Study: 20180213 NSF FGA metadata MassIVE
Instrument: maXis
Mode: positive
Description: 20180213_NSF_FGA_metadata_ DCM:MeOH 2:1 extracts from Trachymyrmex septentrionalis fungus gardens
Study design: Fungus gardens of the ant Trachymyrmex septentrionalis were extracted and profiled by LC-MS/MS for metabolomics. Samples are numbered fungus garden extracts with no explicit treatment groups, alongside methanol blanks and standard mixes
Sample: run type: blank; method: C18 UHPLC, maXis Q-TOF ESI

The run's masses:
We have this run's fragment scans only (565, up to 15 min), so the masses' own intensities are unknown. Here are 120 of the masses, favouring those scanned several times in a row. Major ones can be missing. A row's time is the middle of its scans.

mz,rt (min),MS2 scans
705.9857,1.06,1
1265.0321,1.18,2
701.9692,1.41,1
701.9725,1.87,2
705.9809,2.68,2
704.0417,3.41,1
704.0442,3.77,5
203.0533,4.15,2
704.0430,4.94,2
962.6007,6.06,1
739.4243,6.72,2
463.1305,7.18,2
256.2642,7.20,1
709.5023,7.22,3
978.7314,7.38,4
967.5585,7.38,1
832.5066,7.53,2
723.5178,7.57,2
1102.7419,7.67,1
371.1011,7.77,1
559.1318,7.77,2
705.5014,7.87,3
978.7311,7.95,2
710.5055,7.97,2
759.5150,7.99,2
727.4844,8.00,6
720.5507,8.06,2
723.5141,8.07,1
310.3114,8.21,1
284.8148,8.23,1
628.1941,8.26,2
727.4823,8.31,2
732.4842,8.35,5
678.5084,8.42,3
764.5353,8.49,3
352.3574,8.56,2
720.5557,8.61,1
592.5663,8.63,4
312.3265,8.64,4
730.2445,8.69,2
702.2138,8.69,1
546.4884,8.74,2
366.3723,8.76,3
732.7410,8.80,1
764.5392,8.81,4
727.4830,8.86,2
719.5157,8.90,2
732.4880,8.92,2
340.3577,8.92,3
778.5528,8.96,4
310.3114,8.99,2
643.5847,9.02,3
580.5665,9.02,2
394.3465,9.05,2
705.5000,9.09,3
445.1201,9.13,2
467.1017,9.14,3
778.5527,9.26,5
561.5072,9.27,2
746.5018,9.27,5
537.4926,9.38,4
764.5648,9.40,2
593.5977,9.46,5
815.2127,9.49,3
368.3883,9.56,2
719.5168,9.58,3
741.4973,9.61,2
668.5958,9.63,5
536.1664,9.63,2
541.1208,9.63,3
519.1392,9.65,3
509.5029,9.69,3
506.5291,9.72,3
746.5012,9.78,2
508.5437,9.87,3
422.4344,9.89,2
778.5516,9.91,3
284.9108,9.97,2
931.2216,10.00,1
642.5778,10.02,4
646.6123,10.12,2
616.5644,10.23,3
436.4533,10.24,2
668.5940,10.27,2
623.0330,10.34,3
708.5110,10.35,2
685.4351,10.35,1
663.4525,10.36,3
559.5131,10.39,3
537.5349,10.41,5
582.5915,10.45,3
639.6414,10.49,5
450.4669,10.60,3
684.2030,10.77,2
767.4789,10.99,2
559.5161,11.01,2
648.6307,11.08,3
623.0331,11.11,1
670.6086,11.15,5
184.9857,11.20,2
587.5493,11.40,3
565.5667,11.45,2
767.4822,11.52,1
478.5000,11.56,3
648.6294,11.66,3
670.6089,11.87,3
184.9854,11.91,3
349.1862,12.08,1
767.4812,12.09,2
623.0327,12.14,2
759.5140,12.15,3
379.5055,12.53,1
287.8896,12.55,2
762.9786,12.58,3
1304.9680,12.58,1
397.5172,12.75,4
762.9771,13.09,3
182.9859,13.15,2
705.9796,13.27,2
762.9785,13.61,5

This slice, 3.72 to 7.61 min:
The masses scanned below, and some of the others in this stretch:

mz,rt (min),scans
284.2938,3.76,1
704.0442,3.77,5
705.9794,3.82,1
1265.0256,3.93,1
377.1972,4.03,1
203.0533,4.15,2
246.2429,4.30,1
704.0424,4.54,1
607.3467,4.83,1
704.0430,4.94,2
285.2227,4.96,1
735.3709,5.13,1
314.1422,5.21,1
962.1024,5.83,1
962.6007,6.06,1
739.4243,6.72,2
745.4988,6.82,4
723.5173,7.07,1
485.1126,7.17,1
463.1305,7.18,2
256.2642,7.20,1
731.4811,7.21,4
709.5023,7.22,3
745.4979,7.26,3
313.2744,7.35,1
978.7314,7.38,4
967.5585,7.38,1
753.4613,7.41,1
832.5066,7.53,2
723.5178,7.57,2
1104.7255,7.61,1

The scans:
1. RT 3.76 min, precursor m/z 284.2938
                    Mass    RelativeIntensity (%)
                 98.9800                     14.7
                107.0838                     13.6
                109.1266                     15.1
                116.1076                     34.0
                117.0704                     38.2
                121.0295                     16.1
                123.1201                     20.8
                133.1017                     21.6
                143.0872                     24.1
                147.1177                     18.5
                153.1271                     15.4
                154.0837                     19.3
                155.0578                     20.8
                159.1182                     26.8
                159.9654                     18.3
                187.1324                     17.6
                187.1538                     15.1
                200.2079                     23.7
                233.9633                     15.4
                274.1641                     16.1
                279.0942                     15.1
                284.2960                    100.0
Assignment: Ion formula probably C18H38NO+. Some main peaks are unassigned, so the spectrum may be mixed.

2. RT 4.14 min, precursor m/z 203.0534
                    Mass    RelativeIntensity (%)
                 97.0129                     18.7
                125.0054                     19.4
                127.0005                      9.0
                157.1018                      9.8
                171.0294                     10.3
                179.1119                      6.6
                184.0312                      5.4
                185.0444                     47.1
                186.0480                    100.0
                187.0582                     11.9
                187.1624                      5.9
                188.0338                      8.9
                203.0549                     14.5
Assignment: Likely Diphenylsulfoxide, [O-][S+](c1ccccc1)c1ccccc1 (C12H10OS, [M+H]+). Class: Benzene and substituted derivatives. This scan alone may not settle the call.
Peaks:
m/z 125.0054 C6H5OS+ loss of C6H6
Structure candidates for C12H10OS [M+H]+, most likely first:
Diphenylsulfoxide, [O-][S+](c1ccccc1)c1ccccc1 71%
not listed 29%

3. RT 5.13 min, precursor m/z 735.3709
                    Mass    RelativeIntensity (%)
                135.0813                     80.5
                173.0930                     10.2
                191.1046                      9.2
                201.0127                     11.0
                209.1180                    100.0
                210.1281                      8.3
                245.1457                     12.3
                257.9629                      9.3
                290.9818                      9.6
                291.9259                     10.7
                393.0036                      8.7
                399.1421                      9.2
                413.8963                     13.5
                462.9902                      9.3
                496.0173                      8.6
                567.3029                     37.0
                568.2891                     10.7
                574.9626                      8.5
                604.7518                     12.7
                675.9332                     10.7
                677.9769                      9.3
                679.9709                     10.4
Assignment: Ion formula probably C42H55O11+.
Peaks:
m/z 135.0813 C9H11O+
m/z 209.1180 C12H17O3+
m/z 399.1421 C22H23O7+
Structure candidates for C42H54O11 [M+H]+, most likely first:
CC(C)(c1ccc(OCC(O)CO)cc1)c1ccc(OCC(O)COC(CO)COc2ccc(C(C)(C)c3ccc(OCC(O)CO)cc3)cc2)cc1 15%
not listed 85%

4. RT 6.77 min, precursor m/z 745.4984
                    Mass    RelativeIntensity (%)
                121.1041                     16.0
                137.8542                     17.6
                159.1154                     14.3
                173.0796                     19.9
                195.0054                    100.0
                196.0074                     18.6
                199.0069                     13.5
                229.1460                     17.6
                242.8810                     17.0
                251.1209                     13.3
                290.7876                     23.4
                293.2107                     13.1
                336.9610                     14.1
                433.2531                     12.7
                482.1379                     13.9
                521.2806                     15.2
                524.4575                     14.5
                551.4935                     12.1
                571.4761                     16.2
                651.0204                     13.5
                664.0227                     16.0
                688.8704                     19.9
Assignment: Ion formula probably C38H75NaO10P+.

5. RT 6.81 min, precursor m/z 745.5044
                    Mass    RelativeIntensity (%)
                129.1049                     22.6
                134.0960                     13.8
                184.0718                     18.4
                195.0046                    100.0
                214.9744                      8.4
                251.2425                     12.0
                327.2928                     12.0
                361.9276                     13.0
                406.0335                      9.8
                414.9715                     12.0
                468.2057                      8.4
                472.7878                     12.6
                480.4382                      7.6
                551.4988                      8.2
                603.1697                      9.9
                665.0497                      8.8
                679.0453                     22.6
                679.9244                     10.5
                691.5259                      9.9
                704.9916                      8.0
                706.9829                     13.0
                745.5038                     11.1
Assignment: Ion formula probably C38H75NaO10P+. This scan alone may not settle the call.

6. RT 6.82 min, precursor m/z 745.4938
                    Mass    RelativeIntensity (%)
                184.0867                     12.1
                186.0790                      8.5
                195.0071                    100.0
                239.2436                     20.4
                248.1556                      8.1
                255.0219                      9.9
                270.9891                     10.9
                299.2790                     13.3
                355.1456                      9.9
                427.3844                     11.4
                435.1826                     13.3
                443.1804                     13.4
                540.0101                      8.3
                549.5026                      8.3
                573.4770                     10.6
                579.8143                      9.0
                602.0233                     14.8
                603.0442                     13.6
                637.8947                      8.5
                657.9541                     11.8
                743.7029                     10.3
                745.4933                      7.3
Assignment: Ion formula probably C38H75NaO10P+.

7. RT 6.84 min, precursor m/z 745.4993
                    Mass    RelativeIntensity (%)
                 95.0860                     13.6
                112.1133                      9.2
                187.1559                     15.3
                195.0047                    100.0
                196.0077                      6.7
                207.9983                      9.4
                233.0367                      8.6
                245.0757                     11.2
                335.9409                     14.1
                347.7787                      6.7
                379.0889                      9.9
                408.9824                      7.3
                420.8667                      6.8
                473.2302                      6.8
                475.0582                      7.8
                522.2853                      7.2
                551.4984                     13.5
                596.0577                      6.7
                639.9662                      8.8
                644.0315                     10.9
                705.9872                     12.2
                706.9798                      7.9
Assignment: Ion C38H75NaO10P+, likely [M+Na]+ of C38H75O10P; structure open. Class: Glycerophospholipids.
Peaks:
m/z 95.0860 C7H11+
m/z 473.2302 C21H39NaO8P+

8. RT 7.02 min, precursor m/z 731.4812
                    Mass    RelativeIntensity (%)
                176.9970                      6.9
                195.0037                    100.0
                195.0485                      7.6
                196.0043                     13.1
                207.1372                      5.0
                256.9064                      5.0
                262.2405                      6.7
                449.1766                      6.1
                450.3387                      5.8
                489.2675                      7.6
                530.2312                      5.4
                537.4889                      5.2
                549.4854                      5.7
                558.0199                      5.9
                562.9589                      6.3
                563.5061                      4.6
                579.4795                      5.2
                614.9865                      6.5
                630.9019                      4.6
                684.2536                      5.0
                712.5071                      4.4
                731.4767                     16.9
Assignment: Ion formula probably C37H73NaO10P+.
Peaks:
m/z 195.0485 C6H11O7+
m/z 207.1372 C13H19O2+
m/z 537.4889 C34H65O4+ loss of C3H8NaO6P
m/z 563.5061 C36H67O4+
m/z 731.4767 C37H73NaO10P+ precursor

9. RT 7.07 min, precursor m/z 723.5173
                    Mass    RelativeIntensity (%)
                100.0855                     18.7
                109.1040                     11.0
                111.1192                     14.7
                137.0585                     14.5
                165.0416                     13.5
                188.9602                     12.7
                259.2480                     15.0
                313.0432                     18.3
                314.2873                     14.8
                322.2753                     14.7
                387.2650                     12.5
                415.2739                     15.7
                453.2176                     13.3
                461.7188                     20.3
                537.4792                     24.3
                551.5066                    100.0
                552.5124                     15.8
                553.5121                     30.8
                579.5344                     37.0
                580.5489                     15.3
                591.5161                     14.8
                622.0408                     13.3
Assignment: Ion formula probably C38H76O10P+.

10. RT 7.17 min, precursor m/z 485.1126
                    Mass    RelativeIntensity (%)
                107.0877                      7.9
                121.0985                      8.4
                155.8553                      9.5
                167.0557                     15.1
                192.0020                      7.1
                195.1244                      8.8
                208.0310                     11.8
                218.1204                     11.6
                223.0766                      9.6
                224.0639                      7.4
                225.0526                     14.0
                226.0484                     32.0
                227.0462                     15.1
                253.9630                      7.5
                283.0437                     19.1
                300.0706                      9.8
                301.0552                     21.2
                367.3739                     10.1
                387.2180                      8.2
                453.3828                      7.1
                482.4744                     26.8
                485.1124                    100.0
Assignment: Ion formula C23H21F3N2NaO3S+; adduct and structure open. Another ion of the same compound would help confirm this.
Peaks:
m/z 107.0877 C5H12FO+
m/z 192.0020 C8H2F3NNa+
m/z 485.1124 C23H21F3N2NaO3S+ precursor

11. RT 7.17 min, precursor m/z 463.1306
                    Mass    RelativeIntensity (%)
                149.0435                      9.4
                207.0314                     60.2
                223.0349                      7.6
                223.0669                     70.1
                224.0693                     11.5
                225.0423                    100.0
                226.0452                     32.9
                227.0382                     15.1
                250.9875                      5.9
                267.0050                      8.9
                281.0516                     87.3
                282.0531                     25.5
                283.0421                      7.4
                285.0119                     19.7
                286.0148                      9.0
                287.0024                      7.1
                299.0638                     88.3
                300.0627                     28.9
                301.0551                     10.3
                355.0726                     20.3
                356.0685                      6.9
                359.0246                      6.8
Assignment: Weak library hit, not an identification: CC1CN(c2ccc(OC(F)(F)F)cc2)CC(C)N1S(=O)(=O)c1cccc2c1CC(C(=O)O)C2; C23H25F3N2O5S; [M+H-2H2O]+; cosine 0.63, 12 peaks.

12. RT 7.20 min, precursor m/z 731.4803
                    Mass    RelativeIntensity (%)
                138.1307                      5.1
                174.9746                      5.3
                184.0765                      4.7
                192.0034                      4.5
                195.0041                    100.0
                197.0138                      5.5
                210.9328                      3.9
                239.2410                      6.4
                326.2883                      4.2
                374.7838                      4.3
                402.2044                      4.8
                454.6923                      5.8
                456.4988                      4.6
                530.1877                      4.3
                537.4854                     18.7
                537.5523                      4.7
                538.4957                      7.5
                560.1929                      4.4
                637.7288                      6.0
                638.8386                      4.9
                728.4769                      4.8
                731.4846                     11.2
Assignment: Ion formula probably C37H73NaO10P+.

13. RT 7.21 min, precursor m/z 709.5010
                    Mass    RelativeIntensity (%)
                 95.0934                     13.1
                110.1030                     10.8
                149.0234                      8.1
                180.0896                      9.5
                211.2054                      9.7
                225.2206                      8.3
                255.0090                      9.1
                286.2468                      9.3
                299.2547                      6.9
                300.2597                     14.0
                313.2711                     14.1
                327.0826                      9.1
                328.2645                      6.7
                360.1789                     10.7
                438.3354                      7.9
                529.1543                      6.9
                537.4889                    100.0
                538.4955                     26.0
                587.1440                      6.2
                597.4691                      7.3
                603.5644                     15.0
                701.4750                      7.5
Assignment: Ion C37H74O10P+, likely [M+H]+ of C37H73O10P; structure open. Class: Glycerophospholipids.
Peaks:
m/z 149.0234 C8H5O3+
m/z 211.2054 C14H27O+
m/z 225.2206 C15H29O+
m/z 313.2711 C19H37O3+
m/z 327.0826 C11H20O9P+
m/z 537.4889 C34H65O4+ loss of C3H9O6P
m/z 597.4691 C35H65O7+

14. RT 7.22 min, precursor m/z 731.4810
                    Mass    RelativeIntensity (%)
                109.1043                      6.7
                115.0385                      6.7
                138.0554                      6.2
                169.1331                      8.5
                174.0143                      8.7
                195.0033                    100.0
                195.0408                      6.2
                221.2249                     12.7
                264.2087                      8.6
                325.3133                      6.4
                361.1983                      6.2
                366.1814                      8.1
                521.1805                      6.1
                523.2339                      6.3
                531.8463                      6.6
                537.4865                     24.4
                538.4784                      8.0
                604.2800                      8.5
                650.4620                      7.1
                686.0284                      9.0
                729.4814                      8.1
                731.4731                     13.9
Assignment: Ion formula probably C37H73NaO10P+.
Peaks:
m/z 115.0385 C5H7O3+
m/z 731.4731 C37H73NaO10P+ precursor

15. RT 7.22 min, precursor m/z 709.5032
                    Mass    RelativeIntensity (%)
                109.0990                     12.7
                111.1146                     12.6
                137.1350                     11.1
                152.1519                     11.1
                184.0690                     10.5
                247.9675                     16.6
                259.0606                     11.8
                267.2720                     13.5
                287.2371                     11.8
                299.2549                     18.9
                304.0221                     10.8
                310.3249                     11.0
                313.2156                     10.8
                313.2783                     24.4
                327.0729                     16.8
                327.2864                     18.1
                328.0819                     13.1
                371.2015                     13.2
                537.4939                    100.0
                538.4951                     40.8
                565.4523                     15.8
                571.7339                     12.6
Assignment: Ion formula probably C37H74O10P+.

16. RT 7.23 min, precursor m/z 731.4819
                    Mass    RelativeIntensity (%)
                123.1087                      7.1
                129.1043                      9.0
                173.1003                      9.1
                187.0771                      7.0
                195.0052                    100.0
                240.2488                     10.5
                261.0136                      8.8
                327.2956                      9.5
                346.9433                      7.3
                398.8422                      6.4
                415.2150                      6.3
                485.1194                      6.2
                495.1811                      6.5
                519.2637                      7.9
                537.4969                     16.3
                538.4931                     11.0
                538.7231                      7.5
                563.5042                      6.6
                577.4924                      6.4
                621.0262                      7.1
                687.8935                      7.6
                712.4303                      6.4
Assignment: Ion formula probably C37H73NaO10P+.
Peaks:
m/z 519.2637 C23H45NaO9P+
m/z 577.4924 C33H70O5P+ loss of C4H3NaO5

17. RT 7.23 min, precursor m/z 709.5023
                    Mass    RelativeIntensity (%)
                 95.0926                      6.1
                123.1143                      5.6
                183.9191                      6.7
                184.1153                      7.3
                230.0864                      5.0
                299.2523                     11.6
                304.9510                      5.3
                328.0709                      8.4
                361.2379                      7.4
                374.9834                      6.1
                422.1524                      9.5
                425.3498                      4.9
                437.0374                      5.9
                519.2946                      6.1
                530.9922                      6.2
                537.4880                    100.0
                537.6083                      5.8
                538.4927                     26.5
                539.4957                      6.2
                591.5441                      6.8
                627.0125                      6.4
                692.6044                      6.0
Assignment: Ion C37H74O10P+, likely [M+H]+ of C37H73O10P; structure open. Class: Glycerophospholipids.
Peaks:
m/z 361.2379 C22H33O4+
m/z 537.4880 C34H65O4+ loss of C3H9O6P

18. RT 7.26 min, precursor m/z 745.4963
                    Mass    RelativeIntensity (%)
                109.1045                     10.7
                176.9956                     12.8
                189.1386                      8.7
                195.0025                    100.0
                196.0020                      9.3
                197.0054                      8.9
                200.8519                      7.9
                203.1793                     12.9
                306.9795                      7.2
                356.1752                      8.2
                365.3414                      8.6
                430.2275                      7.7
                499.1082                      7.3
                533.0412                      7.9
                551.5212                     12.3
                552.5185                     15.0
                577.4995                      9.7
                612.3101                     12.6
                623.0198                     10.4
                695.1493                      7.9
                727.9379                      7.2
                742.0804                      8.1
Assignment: Ion formula probably C38H75NaO10P+.
Peaks:
m/z 195.0025 C3H9NaO6P+
m/z 203.1793 C15H23+
m/z 365.3414 C24H45O2+
m/z 577.4995 C33H69O7+ loss of C5H6NaO3P

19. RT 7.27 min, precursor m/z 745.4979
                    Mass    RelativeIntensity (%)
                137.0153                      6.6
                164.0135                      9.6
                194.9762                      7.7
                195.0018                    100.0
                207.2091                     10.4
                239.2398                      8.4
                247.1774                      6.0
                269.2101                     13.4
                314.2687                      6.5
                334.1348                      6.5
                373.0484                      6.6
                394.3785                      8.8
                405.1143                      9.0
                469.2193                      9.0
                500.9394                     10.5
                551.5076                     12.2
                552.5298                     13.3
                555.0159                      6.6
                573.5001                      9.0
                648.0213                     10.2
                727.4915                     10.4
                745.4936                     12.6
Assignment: Ion formula probably C38H75NaO10P+.
Peaks:
m/z 195.0018 C3H9NaO6P+
m/z 573.5001 C34H70O4P+ loss of C4H5NaO6
m/z 727.4915 C38H73NaO9P+ loss of H2O
m/z 745.4936 C38H75NaO10P+ precursor

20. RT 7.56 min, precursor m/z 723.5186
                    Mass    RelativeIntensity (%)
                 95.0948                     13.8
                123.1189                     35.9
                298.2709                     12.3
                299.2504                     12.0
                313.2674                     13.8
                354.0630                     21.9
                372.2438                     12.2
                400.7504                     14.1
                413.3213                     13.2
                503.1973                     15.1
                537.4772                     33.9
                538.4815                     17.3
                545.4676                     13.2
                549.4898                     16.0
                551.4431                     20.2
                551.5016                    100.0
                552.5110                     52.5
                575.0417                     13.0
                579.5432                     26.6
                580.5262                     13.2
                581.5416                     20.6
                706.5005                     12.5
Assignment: Ion C38H76O10P+, likely [M+H]+ of C38H75O10P; structure open. Class: Glycerophospholipids.
Peaks:
m/z 545.4676 C32H66O4P+ loss of C6H10O6
m/z 549.4898 C35H65O4+
m/z 551.4431 C30H64O6P+ loss of C8H12O4
m/z 551.5016 C35H67O4+ loss of C3H9O6P

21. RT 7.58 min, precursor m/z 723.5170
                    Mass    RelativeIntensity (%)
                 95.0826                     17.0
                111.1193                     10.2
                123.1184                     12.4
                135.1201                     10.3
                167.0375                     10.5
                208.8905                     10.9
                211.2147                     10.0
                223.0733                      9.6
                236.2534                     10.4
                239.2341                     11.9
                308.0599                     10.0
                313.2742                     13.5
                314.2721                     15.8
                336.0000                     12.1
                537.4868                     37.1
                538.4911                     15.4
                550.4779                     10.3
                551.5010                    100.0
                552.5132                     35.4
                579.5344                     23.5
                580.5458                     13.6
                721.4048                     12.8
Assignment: Ion C38H76O10P+, likely [M+H]+ of C38H75O10P; structure open. Class: Glycerophospholipids.
Peaks:
m/z 313.2742 C19H37O3+
m/z 537.4868 C34H65O4+ loss of C4H11O6P
m/z 551.5010 C35H67O4+ loss of C3H9O6P
m/z 579.5344 C37H71O4+ loss of CH5O6P

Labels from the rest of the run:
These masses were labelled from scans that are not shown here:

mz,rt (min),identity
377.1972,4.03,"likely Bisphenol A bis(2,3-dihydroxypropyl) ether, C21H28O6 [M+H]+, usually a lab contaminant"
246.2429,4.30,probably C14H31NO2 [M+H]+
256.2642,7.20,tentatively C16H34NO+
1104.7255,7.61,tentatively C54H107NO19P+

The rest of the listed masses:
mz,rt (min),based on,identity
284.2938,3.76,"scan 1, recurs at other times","tentatively C18H38NO+ (the spectrum may be mixed) (perhaps background, or a peak's tail)"
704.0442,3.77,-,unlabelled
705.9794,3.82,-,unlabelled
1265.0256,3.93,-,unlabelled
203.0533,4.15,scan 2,"likely Diphenylsulfoxide, C12H10OS [M+H]+, usually a lab contaminant"
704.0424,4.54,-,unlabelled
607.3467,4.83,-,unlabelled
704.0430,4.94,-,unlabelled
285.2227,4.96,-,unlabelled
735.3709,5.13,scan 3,tentatively C42H55O11+
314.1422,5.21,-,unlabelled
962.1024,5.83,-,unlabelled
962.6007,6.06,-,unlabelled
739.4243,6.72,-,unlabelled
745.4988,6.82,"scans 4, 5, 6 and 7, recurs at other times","probably C38H75O10P [M+Na]+ (perhaps background, or a peak's tail)"
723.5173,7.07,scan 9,tentatively C38H76O10P+
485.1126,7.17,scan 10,probably C23H21F3N2NaO3S+
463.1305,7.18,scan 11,unlabelled
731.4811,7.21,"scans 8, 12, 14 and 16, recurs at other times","tentatively C37H73NaO10P+ (perhaps background, or a peak's tail)"
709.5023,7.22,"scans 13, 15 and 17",probably C37H73O10P [M+H]+
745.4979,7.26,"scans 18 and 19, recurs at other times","tentatively C38H75NaO10P+ (perhaps background, or a peak's tail)"
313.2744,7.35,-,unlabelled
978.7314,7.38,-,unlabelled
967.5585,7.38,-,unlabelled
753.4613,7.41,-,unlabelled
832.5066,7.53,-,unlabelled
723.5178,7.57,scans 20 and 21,probably C38H75O10P [M+H]+